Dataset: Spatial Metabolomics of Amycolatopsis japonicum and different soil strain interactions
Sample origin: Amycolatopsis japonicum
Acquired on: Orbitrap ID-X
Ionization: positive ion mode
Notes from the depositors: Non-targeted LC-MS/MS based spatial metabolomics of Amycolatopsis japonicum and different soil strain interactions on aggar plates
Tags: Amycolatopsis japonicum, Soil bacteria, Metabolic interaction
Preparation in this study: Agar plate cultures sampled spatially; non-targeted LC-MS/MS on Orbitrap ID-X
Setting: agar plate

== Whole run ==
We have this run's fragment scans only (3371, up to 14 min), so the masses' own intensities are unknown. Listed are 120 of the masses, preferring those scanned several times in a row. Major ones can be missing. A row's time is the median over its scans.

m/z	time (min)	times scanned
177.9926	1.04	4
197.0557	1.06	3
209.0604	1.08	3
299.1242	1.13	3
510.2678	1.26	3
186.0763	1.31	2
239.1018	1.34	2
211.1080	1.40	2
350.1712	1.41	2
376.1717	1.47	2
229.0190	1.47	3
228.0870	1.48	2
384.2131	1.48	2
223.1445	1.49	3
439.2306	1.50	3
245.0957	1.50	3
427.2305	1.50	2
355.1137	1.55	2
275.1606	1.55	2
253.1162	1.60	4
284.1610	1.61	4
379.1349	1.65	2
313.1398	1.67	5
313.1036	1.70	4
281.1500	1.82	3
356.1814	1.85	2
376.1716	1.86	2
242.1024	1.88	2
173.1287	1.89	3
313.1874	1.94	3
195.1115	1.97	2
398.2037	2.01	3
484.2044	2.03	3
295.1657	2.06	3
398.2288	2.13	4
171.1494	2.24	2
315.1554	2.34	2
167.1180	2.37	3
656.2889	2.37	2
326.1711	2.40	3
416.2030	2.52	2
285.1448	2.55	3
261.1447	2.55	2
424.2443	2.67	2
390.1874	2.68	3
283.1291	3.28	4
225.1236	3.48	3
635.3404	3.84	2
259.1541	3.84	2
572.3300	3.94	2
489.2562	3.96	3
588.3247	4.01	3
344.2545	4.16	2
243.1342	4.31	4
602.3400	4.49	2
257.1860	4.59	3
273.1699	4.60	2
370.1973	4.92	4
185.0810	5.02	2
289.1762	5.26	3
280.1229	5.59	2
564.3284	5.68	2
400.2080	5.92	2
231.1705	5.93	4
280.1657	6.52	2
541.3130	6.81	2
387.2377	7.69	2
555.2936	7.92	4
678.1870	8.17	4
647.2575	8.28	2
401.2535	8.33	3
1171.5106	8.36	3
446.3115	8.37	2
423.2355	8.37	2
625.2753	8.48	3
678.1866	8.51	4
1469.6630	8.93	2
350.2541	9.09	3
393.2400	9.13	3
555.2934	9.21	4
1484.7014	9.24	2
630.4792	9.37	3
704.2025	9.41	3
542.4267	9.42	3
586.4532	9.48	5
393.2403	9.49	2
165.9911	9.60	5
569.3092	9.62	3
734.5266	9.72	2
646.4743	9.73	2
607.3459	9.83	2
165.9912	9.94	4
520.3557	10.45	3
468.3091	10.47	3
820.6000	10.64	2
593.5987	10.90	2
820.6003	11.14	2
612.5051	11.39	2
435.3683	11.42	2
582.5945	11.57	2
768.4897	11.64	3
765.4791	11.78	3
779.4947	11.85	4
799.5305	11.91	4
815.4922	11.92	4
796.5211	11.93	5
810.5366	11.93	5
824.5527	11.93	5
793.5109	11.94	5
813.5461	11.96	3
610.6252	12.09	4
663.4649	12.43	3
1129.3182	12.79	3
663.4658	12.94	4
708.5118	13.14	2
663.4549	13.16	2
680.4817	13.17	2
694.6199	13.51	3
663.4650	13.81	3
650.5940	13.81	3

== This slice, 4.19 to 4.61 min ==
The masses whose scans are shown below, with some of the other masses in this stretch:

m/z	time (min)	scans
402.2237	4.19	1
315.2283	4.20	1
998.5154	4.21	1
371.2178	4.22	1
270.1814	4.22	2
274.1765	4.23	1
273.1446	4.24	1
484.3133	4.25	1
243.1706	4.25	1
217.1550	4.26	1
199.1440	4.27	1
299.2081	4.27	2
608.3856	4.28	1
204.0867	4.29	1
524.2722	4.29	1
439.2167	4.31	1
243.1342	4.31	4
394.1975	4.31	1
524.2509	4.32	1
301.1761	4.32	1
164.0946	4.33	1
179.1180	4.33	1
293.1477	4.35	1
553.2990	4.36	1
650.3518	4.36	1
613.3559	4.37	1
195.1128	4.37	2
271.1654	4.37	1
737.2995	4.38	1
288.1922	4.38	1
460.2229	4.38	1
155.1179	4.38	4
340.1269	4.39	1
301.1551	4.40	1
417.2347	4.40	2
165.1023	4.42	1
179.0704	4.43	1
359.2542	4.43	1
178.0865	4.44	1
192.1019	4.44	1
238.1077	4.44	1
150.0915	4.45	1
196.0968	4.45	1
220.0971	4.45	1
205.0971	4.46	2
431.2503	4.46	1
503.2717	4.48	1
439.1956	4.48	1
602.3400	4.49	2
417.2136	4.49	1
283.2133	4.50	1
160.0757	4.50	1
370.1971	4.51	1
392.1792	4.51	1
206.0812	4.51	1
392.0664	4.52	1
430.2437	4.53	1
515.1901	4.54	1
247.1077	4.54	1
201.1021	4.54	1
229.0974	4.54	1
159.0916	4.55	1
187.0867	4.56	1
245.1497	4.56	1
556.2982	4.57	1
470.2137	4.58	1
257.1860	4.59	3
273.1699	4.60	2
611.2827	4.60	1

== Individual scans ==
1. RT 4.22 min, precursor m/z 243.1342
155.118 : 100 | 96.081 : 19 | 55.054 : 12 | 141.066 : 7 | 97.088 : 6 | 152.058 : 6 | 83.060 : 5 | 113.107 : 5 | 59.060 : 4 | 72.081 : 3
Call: Ion formula C11H19N2O4+; adduct and structure open. Likely class: Carboxylic acids and derivatives.
Peak formulas, by exact mass: m/z 55.054 C4H7+ (loss of C7H12N2O4); m/z 59.060 C2H7N2+ (loss of C9H12O4); m/z 83.060 C4H7N2+ (loss of C7H12O4); m/z 96.081 C6H10N+ (loss of C5H9NO4); m/z 113.107 C6H13N2+ (loss of C5H6O4); m/z 141.066 C6H9N2O2+ (loss of C5H10O2); m/z 155.118 C8H15N2O+ (loss of C3H4O3)

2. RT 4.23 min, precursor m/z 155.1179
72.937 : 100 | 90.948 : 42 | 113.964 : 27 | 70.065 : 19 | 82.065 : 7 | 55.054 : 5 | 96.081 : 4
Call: Ion formula probably C8H15N2O+. Much of the strong signal is not assigned to this ion.

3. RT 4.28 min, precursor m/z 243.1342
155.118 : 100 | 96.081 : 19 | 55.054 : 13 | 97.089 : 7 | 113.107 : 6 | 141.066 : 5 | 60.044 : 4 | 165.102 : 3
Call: Ion formula C11H19N2O4+; adduct and structure open. Likely class: Carboxylic acids and derivatives.
Peak formulas, by exact mass: m/z 55.054 C4H7+ (loss of C7H12N2O4); m/z 96.081 C6H10N+ (loss of C5H9NO4); m/z 113.107 C6H13N2+ (loss of C5H6O4); m/z 141.066 C6H9N2O2+ (loss of C5H10O2); m/z 155.118 C8H15N2O+ (loss of C3H4O3)

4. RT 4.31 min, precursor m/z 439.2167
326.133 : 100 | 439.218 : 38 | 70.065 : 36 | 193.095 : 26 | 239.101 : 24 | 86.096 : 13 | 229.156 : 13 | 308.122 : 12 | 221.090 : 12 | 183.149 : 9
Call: Fragments with one fitting formula: 86.096 C5H12N+, 70.065 C4H8N+. Commonly read as 70.065 (proline immonium), though other structures fit.

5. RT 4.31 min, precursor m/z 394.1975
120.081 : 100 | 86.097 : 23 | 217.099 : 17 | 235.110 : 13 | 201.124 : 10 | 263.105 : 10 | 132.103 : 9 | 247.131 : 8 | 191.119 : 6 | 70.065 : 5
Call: Ion C19H28N3O6+, likely [M+H]+ of C19H27N3O6; structure open. Likely class: Polypeptides.
Peak formulas, by exact mass: m/z 70.065 C4H8N+; m/z 86.097 C5H12N+; m/z 120.081 C8H10N+; m/z 132.103 C6H14NO2+; m/z 263.105 C16H13N3O+•
Ranked candidates for C19H27N3O6 [M+H]+: Phe-Asp-Ile, CCC(C)C(NC(=O)C(CC(=O)O)NC(=O)C(N)Cc1ccccc1)C(=O)O: 0.19; Phe-Asp-Leu, CC(C)CC(NC(=O)C(CC(=O)O)NC(=O)C(N)Cc1ccccc1)C(=O)O: 0.13; not listed: 0.68

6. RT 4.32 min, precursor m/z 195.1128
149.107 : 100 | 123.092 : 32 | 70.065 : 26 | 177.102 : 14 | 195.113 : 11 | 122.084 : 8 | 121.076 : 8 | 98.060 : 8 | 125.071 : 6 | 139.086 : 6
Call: Ion formula C10H15N2O2+; adduct and structure open.
Peak formulas, by exact mass: m/z 70.065 C4H8N+ (loss of C6H7NO2); m/z 98.060 C5H8NO+ (loss of C5H7NO); m/z 121.076 C7H9N2+ (loss of C3H6O2); m/z 123.092 C7H11N2+ (loss of C3H4O2); m/z 125.071 C6H9N2O+ (loss of C4H6O); m/z 139.086 C7H11N2O+ (loss of C3H4O); m/z 149.107 C9H13N2+ (loss of CH2O2); m/z 177.102 C10H13N2O+ (loss of H2O); m/z 195.113 precursor

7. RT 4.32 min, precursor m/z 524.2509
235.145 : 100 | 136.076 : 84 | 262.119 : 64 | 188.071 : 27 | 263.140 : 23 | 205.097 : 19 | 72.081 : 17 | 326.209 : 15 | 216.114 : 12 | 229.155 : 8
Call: Ion C27H34N5O6+, likely [M+H]+ of C27H33N5O6; structure open. Likely class: Polypeptides.
Peak formulas, by exact mass: m/z 72.081 C4H10N+; m/z 136.076 C8H10NO+; m/z 188.071 C11H10NO2+; m/z 205.097 C11H13N2O2+; m/z 216.114 C12H14N3O+; m/z 229.155 C11H21N2O3+; m/z 235.145 C13H19N2O2+; m/z 262.119 C13H16N3O3+; m/z 263.140 C14H19N2O3+
Ranked candidates for C27H33N5O6 [M+H]+: CC(C)C(NC(=O)C(N)Cc1ccc(O)cc1)C(=O)NCC(=O)NC(Cc1c[nH]c2ccccc12)C(=O)O (in silico): 0.18; not listed: 0.82

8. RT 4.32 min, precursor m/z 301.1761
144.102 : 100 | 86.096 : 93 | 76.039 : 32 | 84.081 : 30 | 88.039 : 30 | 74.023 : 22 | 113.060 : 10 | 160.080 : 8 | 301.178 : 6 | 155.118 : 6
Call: Ion formula C14H25N2O5+; adduct and structure open. Likely class: Carboxylic acids and derivatives.
Peak formulas, by exact mass: m/z 74.023 C2H4NO2+; m/z 76.039 C2H6NO2+; m/z 84.081 C5H10N+; m/z 86.096 C5H12N+; m/z 88.039 C3H6NO2+; m/z 113.060 C6H9O2+ (loss of C8H16N2O3); m/z 144.102 C7H14NO2+ (loss of C7H11NO3); m/z 155.118 C8H15N2O+ (loss of C6H10O4); m/z 301.178 precursor

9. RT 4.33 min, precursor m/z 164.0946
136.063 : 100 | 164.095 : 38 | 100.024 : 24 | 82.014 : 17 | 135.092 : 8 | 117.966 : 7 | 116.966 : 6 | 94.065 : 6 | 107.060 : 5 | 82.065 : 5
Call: Mass differences fit C2H4 to 136.063. Fragments with one fitting formula: 135.092 C8H11N2+, 107.060 C6H7N2+, 94.065 C6H8N+.

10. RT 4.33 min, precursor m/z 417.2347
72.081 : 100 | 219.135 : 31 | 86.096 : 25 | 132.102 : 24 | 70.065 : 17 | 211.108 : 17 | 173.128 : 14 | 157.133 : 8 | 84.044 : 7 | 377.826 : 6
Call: Ion formula probably C18H33N4O7+.
Peak formulas, by exact mass: m/z 70.065 C4H8N+; m/z 72.081 C4H10N+; m/z 84.044 C4H6NO+; m/z 86.096 C5H12N+; m/z 132.102 C6H14NO2+; m/z 157.133 C8H17N2O+; m/z 173.128 C8H17N2O2+; m/z 211.108 C10H15N2O3+; m/z 219.135 C9H19N2O4+ (loss of C9H14N2O3)

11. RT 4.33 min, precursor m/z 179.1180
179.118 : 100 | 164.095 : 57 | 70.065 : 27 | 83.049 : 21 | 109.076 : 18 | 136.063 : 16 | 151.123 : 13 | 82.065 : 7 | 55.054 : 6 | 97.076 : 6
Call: Ion formula C10H15N2O+; adduct and structure open.
Peak formulas, by exact mass: m/z 55.054 C4H7+ (loss of C6H8N2O); m/z 70.065 C4H8N+ (loss of C6H7NO); m/z 82.065 C5H8N+ (loss of C5H7NO); m/z 83.049 C5H7O+ (loss of C5H8N2); m/z 97.076 C5H9N2+ (loss of C5H6O); m/z 109.076 C6H9N2+ (loss of C4H6O); m/z 136.063 C7H8N2O+•; m/z 151.123 C9H15N2+ (loss of CO); m/z 164.095 C9H12N2O+•; m/z 179.118 precursor

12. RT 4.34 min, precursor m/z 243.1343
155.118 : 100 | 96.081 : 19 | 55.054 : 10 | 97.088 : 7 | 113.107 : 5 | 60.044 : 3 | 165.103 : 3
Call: Ion formula C11H19N2O4+; adduct and structure open. Likely class: Carboxylic acids and derivatives.
Peak formulas, by exact mass: m/z 55.054 C4H7+ (loss of C7H12N2O4); m/z 96.081 C6H10N+ (loss of C5H9NO4); m/z 113.107 C6H13N2+ (loss of C5H6O4); m/z 155.118 C8H15N2O+ (loss of C3H4O3)

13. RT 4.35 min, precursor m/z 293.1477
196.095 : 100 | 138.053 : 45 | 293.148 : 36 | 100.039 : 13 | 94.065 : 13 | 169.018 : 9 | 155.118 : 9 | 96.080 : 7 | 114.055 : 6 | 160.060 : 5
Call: Ion C13H22N2NaO4+, likely [M+Na]+ of C13H22N2O4; structure open. Likely class: Carboxylic acids and derivatives.
Peak formulas, by exact mass: m/z 94.065 C6H8N+ (loss of C7H14NNaO4); m/z 96.080 C6H10N+ (loss of C7H12NNaO4); m/z 100.039 C4H6NO2+ (loss of C9H16NNaO2); m/z 114.055 C5H8NO2+ (loss of C8H14NNaO2); m/z 138.053 C5H9NNaO2+ (loss of C8H13NO2); m/z 155.118 C8H15N2O+ (loss of C5H7NaO3); m/z 160.060 C6H10NO4+ (loss of C7H12NNa); m/z 196.095 C8H15NNaO3+ (loss of C5H7NO); m/z 293.148 precursor
Ranked candidates for C13H22N2O4 [M+Na]+: CC(=O)NC(CC(C)C)C(=O)N1CCCC1C(=O)O: 0.07; CCC(C)C(NC(C)=O)C(=O)N1CCCC1C(=O)O (in silico): 0.04; not listed: 0.89

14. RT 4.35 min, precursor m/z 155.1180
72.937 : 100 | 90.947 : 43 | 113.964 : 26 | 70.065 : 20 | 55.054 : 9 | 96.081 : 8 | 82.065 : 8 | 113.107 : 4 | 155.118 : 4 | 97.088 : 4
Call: Ion formula probably C8H15N2O+. Much of the strong signal is not assigned to this ion.

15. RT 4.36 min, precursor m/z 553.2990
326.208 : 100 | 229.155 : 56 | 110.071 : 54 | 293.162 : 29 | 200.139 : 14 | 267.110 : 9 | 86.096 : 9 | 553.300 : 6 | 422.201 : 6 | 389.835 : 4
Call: Fragments with one fitting formula: 110.071 C5H8N3+, 86.096 C5H12N+. Commonly read as 110.071 (histidine immonium), though other structures fit.

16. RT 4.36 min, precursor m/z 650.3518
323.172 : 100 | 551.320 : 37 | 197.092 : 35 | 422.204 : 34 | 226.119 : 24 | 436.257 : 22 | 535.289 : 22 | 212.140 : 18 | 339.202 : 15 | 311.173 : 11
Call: No confident match or formula.

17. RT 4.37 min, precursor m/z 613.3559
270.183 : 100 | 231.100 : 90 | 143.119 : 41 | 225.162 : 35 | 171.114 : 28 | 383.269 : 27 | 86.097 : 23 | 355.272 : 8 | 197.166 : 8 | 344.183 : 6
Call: Ion C28H49N6O9+, likely [M+H]+ of C28H48N6O9; structure open.
Peak formulas, by exact mass: m/z 86.097 C5H12N+; m/z 231.100 C12H13N3O2+•; m/z 383.269 C24H35N2O2+

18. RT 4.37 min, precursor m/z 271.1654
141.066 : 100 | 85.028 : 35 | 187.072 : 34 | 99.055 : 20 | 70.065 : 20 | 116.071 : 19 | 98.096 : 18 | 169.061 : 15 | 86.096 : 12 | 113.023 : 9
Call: Appears at about the same time as scan 13, and together they fit one molecule, C13H22N2O4, as [M+Na]+ there and [M+H]+ here. That would make the ion C13H23N2O4+.
Peak formulas, by exact mass: m/z 70.065 C4H8N+; m/z 85.028 C4H5O2+ (loss of C9H18N2O2); m/z 86.096 C5H12N+ (loss of C8H11NO4); m/z 98.096 C6H12N+ (loss of C7H11NO4); m/z 99.055 C4H7N2O+ (loss of C9H16O3); m/z 113.023 C5H5O3+ (loss of C8H18N2O); m/z 116.071 C5H10NO2+ (loss of C8H13NO2); m/z 141.066 C6H9N2O2+ (loss of C7H14O2); m/z 169.061 C7H9N2O3+ (loss of C6H14O); m/z 187.072 C7H11N2O4+ (loss of C6H12)

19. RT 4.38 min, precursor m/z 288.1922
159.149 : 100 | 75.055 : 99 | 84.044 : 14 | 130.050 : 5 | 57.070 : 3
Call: Elutes with scan 13, and together they fit one molecule, C13H22N2O4, as [M+Na]+ there and [M+NH4]+ here. So this ion is probably C13H26N3O4+.
Peak formulas, by exact mass: m/z 75.055 C2H7N2O+; m/z 84.044 C4H6NO+; m/z 130.050 C5H8NO3+ (loss of C8H18N2O); m/z 159.149 C8H19N2O+ (loss of C5H7NO3)

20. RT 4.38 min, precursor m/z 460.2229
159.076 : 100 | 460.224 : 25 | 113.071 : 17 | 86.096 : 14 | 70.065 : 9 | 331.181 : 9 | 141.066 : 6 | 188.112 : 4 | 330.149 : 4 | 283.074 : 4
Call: Fragments with one fitting formula: 159.076 C6H11N2O3+, 141.066 C6H9N2O2+, 113.071 C5H9N2O+, 86.096 C5H12N+, 70.065 C4H8N+. Tentative formulas, best first: C19H34N5O6S+ 0.19.

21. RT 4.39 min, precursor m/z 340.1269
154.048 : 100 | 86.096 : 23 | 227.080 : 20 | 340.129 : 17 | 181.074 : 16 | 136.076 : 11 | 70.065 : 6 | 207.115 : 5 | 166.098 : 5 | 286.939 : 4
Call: Ion formula probably C16H19N3NaO4+.
Peak formulas, by exact mass: m/z 70.065 C4H8N+; m/z 86.096 C5H12N+; m/z 136.076 C8H10NO+; m/z 154.048 C5H9NNaO3+ (loss of C11H10N2O); m/z 166.098 C8H12N3O+ (loss of C8H7NaO3); m/z 181.074 C10H10N2Na+ (loss of C6H9NO4); m/z 340.129 precursor

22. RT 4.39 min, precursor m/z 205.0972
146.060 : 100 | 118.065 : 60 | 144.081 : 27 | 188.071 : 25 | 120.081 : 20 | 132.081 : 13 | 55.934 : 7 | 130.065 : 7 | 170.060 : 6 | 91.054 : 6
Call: Ion C11H13N2O2+, likely [M+H]+ of C11H12N2O2; structure open. Likely class: Indoles and derivatives.
Peak formulas, by exact mass: m/z 91.054 C7H7+ (loss of C4H6N2O2); m/z 118.065 C8H8N+ (loss of C3H5NO2); m/z 120.081 C8H10N+ (loss of C3H3NO2); m/z 130.065 C9H8N+ (loss of C2H5NO2); m/z 132.081 C9H10N+ (loss of C2H3NO2); m/z 144.081 C10H10N+ (loss of CH3NO2); m/z 146.060 C9H8NO+ (loss of C2H5NO); m/z 170.060 C11H8NO+ (loss of H2O + NH3); m/z 188.071 C11H10NO2+ (loss of NH3)

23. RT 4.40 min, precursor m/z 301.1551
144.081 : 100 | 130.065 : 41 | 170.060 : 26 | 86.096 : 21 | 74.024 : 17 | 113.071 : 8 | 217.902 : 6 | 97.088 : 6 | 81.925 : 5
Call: Ion formula C17H21N2O3+; adduct and structure open.
Peak formulas, by exact mass: m/z 74.024 C2H4NO2+; m/z 86.096 C5H12N+; m/z 113.071 C5H9N2O+ (loss of C12H12O2); m/z 130.065 C9H8N+ (loss of C8H13NO3); m/z 144.081 C10H10N+ (loss of C7H11NO3); m/z 170.060 C11H8NO+ (loss of C6H13NO2)

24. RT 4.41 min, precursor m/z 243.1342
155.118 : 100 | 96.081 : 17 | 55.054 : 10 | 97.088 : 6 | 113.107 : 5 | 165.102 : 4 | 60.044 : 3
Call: Ion formula C11H19N2O4+; adduct and structure open.
Peak formulas, by exact mass: m/z 55.054 C4H7+ (loss of C7H12N2O4); m/z 96.081 C6H10N+ (loss of C5H9NO4); m/z 113.107 C6H13N2+ (loss of C5H6O4); m/z 155.118 C8H15N2O+ (loss of C3H4O3)

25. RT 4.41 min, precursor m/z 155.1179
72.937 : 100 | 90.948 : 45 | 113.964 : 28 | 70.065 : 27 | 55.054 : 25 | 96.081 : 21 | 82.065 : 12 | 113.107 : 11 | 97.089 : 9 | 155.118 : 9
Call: Ion formula probably C8H15N2O+. Much of the strong signal is not assigned to this ion.

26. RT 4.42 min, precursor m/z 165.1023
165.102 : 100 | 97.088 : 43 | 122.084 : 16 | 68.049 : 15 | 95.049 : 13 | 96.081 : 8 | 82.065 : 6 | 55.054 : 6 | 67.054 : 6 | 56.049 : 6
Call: Ion formula C9H13N2O+; adduct and structure open.
Peak formulas, by exact mass: m/z 55.054 C4H7+ (loss of C5H6N2O); m/z 56.049 C3H6N+ (loss of C6H7NO); m/z 67.054 C5H7+ (loss of C4H6N2O); m/z 68.049 C4H6N+ (loss of C5H7NO); m/z 82.065 C5H8N+ (loss of C4H5NO); m/z 95.049 C6H7O+ (loss of C3H6N2); m/z 96.081 C6H10N+ (loss of C3H3NO); m/z 122.084 C7H10N2+•; m/z 165.102 precursor

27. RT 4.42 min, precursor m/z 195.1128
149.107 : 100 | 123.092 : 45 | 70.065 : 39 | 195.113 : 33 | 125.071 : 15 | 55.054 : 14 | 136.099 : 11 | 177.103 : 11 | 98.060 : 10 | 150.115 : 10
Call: Ion formula C10H15N2O2+; adduct and structure open. May be an in-source fragment.
Peak formulas, by exact mass: m/z 55.054 C4H7+ (loss of C6H8N2O2); m/z 70.065 C4H8N+ (loss of C6H7NO2); m/z 98.060 C5H8NO+ (loss of C5H7NO); m/z 123.092 C7H11N2+ (loss of C3H4O2); m/z 125.071 C6H9N2O+ (loss of C4H6O); m/z 136.099 C8H12N2+•; m/z 149.107 C9H13N2+ (loss of CH2O2); m/z 150.115 C9H14N2+•; m/z 177.103 C10H13N2O+ (loss of H2O); m/z 195.113 precursor

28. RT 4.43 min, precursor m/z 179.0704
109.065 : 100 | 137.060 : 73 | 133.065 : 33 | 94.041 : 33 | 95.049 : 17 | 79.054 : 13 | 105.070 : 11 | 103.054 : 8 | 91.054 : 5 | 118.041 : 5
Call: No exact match. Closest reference: Tropic acid, O=C(O)C(CO)c1ccccc1 ([M+H-H2O]+ 149.0597), shifted by +30.0106 (+CH2O). (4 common, 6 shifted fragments) Ion formula C10H11O3+. The scaffold is a hypothesis.
Peak formulas, by exact mass: m/z 79.054 C6H7+ (loss of C4H4O3); m/z 91.054 C7H7+ (loss of C3H4O3); m/z 95.049 C6H7O+ (loss of C4H4O2); m/z 103.054 C8H7+ (loss of C2H4O3); m/z 105.070 C8H9+ (loss of C2H2O3); m/z 109.065 C7H9O+ (loss of C3H2O2); m/z 133.065 C9H9O+ (loss of CH2O2); m/z 137.060 C8H9O2+ (loss of C2H2O)

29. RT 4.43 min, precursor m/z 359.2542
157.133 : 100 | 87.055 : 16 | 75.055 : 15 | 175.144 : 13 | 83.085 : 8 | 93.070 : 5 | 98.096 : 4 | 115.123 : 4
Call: Ion C18H35N2O5+; neutral C18H34N2O5, RDBE 3; structure open.
Peak formulas, by exact mass: m/z 75.055 C2H7N2O+; m/z 83.085 C6H11+; m/z 87.055 C3H7N2O+; m/z 93.070 C7H9+; m/z 98.096 C6H12N+; m/z 157.133 C8H17N2O+; m/z 175.144 C8H19N2O2+ (loss of C10H16O3)

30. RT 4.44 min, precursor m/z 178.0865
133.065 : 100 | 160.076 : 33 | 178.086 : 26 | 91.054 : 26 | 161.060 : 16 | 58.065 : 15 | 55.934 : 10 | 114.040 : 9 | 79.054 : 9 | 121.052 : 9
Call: Ion formula C10H12NO2+; adduct and structure open.
Peak formulas, by exact mass: m/z 58.065 C3H8N+ (loss of C7H4O2); m/z 79.054 C6H7+ (loss of C4H5NO2); m/z 91.054 C7H7+ (loss of C3H5NO2); m/z 133.065 C9H9O+ (loss of CH3NO); m/z 160.076 C10H10NO+ (loss of H2O); m/z 161.060 C10H9O2+ (loss of NH3); m/z 178.086 precursor

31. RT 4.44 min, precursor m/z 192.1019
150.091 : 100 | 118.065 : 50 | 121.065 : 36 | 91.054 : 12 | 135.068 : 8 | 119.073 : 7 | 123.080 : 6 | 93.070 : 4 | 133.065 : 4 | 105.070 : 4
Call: Ion formula C11H14NO2+; adduct and structure open.
Peak formulas, by exact mass: m/z 91.054 C7H7+ (loss of C4H7NO2); m/z 93.070 C7H9+ (loss of C4H5NO2); m/z 118.065 C8H8N+ (loss of C3H6O2); m/z 121.065 C8H9O+ (loss of C3H5NO); m/z 123.080 C8H11O+ (loss of C3H3NO); m/z 150.091 C9H12NO+ (loss of C2H2O)

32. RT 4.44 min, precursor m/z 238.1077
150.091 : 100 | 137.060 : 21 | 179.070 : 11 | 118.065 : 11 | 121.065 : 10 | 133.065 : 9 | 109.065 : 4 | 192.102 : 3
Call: Ion C12H16NO4+, likely [M+H]+ of C12H15NO4; structure open. Likely class: Carboxylic acids and derivatives.
Peak formulas, by exact mass: m/z 118.065 C8H8N+ (loss of C4H8O4); m/z 121.065 C8H9O+ (loss of C4H7NO3); m/z 133.065 C9H9O+ (loss of C3H7NO3); m/z 137.060 C8H9O2+ (loss of C4H7NO2); m/z 150.091 C9H12NO+ (loss of C3H4O3); m/z 179.070 C10H11O3+ (loss of C2H5NO)

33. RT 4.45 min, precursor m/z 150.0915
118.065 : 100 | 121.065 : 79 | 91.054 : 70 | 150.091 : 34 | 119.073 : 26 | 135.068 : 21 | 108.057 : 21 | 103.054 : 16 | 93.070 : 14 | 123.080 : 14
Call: Ion formula C9H12NO+; adduct and structure open. May be an in-source fragment.
Peak formulas, by exact mass: m/z 91.054 C7H7+ (loss of C2H5NO); m/z 93.070 C7H9+ (loss of C2H3NO); m/z 103.054 C8H7+ (loss of CH5NO); m/z 108.057 C7H8O+•; m/z 118.065 C8H8N+ (loss of CH4O); m/z 119.073 C8H9N+•; m/z 121.065 C8H9O+ (loss of CH3N); m/z 123.080 C8H11O+ (loss of HCN); m/z 135.068 C8H9NO+•; m/z 150.091 precursor

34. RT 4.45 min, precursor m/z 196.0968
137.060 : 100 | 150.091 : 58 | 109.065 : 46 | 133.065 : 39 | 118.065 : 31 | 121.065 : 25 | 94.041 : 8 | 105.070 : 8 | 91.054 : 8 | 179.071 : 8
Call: C10H13NO3, seen as [M+H]+. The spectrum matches 2-amino-3-(4-methoxyphenyl)propanoic acid, C(N)(Cc1ccc(OC)cc1)C(=O)O (MSI level 2).
Peak formulas, by exact mass: m/z 91.054 C7H7+ benzyl/tropylium; m/z 105.070 C8H9+ (loss of C2H5NO3); m/z 109.065 C7H9O+ (*c1ccc(OC)cc1); m/z 118.065 C8H8N+ (loss of C2H6O3); m/z 121.065 C8H9O+ methoxybenzyl; m/z 133.065 C9H9O+ (loss of CH5NO2); m/z 137.060 C8H9O2+ (loss of C2H5NO); m/z 150.091 C9H12NO+ (loss of CH2O2); m/z 179.071 C10H11O3+ (loss of NH3)

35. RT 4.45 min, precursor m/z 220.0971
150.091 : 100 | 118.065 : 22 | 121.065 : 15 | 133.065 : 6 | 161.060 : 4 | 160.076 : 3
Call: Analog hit: N-Acetyl-O-methyltyrosine | COc1ccc(CC(NC(C)=O)C(=O)O)cc1 | [M+H]+ | delta -18.0106 | -H2O. (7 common, 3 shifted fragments) That gives C12H14NO3+. The link is tentative.
Peak formulas, by exact mass: m/z 118.065 C8H8N+ (loss of C4H6O3); m/z 121.065 C8H9O+ (loss of C4H5NO2); m/z 133.065 C9H9O+ (loss of C3H5NO2); m/z 150.091 C9H12NO+ (loss of C3H2O2); m/z 161.060 C10H9O2+ (loss of C2H5NO)

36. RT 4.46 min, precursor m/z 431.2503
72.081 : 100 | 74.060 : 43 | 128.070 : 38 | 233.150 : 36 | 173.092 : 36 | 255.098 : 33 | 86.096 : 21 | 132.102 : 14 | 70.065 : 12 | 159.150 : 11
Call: Fragments with one fitting formula: 173.092 C7H13N2O3+, 132.102 C6H14NO2+, 128.070 C6H10NO2+, 86.096 C5H12N+, 74.060 C3H8NO+, 72.081 C4H10N+, 70.065 C4H8N+. Commonly read as 86.096 (leucine or isoleucine immonium), though other structures fit. Tentative formulas, best first: C19H35N4O7+ 0.28.

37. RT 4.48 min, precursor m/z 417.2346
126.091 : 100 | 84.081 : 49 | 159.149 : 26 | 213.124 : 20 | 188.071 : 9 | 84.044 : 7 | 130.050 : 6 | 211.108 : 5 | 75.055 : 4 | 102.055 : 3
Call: Ion formula probably C18H33N4O7+. The call may need more than this one scan.
Peak formulas, by exact mass: m/z 75.055 C2H7N2O+; m/z 84.044 C4H6NO+; m/z 84.081 C5H10N+; m/z 126.091 C7H12NO+; m/z 130.050 C5H8NO3+; m/z 159.149 C8H19N2O+; m/z 188.071 C11H10NO2+; m/z 211.108 C10H15N2O3+; m/z 213.124 C10H17N2O3+

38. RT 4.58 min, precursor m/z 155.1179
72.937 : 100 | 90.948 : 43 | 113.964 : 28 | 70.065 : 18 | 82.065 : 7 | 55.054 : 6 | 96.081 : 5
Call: Ion formula probably C8H15N2O+. Much of the strong signal is not assigned to this ion.

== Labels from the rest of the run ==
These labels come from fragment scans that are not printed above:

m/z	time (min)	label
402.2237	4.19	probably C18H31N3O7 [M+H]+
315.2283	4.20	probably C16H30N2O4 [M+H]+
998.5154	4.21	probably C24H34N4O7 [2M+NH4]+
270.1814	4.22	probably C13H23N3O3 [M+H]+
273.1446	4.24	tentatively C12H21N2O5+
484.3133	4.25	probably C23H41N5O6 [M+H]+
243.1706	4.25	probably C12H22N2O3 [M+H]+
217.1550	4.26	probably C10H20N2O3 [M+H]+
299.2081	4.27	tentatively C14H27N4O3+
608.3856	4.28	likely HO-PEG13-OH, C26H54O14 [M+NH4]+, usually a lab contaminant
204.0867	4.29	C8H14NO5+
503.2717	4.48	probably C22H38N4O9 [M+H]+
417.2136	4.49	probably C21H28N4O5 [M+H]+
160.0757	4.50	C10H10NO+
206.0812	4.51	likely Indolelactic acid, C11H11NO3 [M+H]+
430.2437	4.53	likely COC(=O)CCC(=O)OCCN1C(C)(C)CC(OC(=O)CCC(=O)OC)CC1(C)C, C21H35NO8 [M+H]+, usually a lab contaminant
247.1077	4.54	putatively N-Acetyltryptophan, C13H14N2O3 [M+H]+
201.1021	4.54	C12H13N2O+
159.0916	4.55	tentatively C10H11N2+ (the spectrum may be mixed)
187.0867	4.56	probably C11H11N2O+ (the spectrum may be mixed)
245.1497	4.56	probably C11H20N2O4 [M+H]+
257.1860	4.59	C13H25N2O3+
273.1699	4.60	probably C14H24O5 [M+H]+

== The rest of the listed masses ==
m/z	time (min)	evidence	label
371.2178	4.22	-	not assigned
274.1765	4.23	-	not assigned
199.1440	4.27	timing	probably [M+H-H2O]+ of the molecule that gives 217.1550 (C10H20N2O3)
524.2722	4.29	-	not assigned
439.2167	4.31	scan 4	not assigned
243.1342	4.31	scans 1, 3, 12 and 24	C11H19N2O4+
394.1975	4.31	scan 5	probably C19H27N3O6 [M+H]+
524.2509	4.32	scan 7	probably C27H33N5O6 [M+H]+
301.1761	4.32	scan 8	C14H25N2O5+
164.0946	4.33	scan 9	not assigned
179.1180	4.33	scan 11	C10H15N2O+
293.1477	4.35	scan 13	probably C13H22N2O4 [M+Na]+
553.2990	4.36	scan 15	not assigned
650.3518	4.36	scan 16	not assigned
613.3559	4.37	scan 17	probably C28H48N6O9 [M+H]+
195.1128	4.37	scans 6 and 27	C10H15N2O2+
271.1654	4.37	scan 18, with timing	probably [M+H]+ of the molecule that gives 293.1477 (C13H22N2O4)
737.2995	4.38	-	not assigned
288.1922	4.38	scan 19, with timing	probably [M+NH4]+ of the molecule that gives 293.1477 (C13H22N2O4)
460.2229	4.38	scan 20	not assigned
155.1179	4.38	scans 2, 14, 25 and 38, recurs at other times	tentatively C8H15N2O+ (the spectrum may be mixed) (perhaps background, or a peak's tail)
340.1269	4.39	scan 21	tentatively C16H19N3NaO4+
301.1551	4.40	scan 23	C17H21N2O3+
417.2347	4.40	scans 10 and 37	tentatively C18H33N4O7+
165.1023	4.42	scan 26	C9H13N2O+
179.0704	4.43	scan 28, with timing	probably [M+H-NH3]+ of the molecule that gives 196.0968 (putatively 2-amino-3-(4-methoxyphenyl)propanoic acid)
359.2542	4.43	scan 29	C18H35N2O5+
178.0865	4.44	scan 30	C10H12NO2+
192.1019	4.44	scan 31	C11H14NO2+
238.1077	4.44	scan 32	probably C12H15NO4 [M+H]+
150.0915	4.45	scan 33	C9H12NO+
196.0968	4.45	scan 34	putatively 2-amino-3-(4-methoxyphenyl)propanoic acid, C10H13NO3 [M+H]+
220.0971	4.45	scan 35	C12H14NO3+
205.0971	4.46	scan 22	probably C11H12N2O2 [M+H]+
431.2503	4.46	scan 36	not assigned
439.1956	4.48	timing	probably [M+Na]+ of the molecule that gives 417.2136 (C21H28N4O5)
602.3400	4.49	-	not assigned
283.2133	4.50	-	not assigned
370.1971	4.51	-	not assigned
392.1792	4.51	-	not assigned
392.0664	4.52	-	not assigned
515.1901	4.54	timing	probably [2M+Na]+ of the molecule that gives 247.1077 (putatively N-Acetyltryptophan)
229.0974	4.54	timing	probably [M+H-H2O]+ of the molecule that gives 247.1077 (putatively N-Acetyltryptophan)
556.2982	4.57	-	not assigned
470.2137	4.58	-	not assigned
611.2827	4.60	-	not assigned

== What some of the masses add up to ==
- At 4.26 min, 2 masses probably come from one molecule, C10H20N2O3: 217.1550 [M+H]+ and 199.1440 [M+H-H2O]+.
- At 4.35 min, 3 masses probably come from one molecule, C13H22N2O4: 293.1477 [M+Na]+, 271.1654 [M+H]+ and 288.1922 [M+NH4]+.
- At 4.45 min, 2 masses probably come from one molecule, putatively 2-amino-3-(4-methoxyphenyl)propanoic acid (C10H13NO3): 196.0968 [M+H]+ and 179.0704 [M+H-NH3]+.
- At 4.49 min, 2 masses probably come from one molecule, C21H28N4O5: 417.2136 [M+H]+ and 439.1956 [M+Na]+.
- At 4.54 min, 3 masses probably come from one molecule, putatively N-Acetyltryptophan (C13H14N2O3): 247.1077 [M+H]+, 229.0974 [M+H-H2O]+ and 515.1901 [2M+Na]+.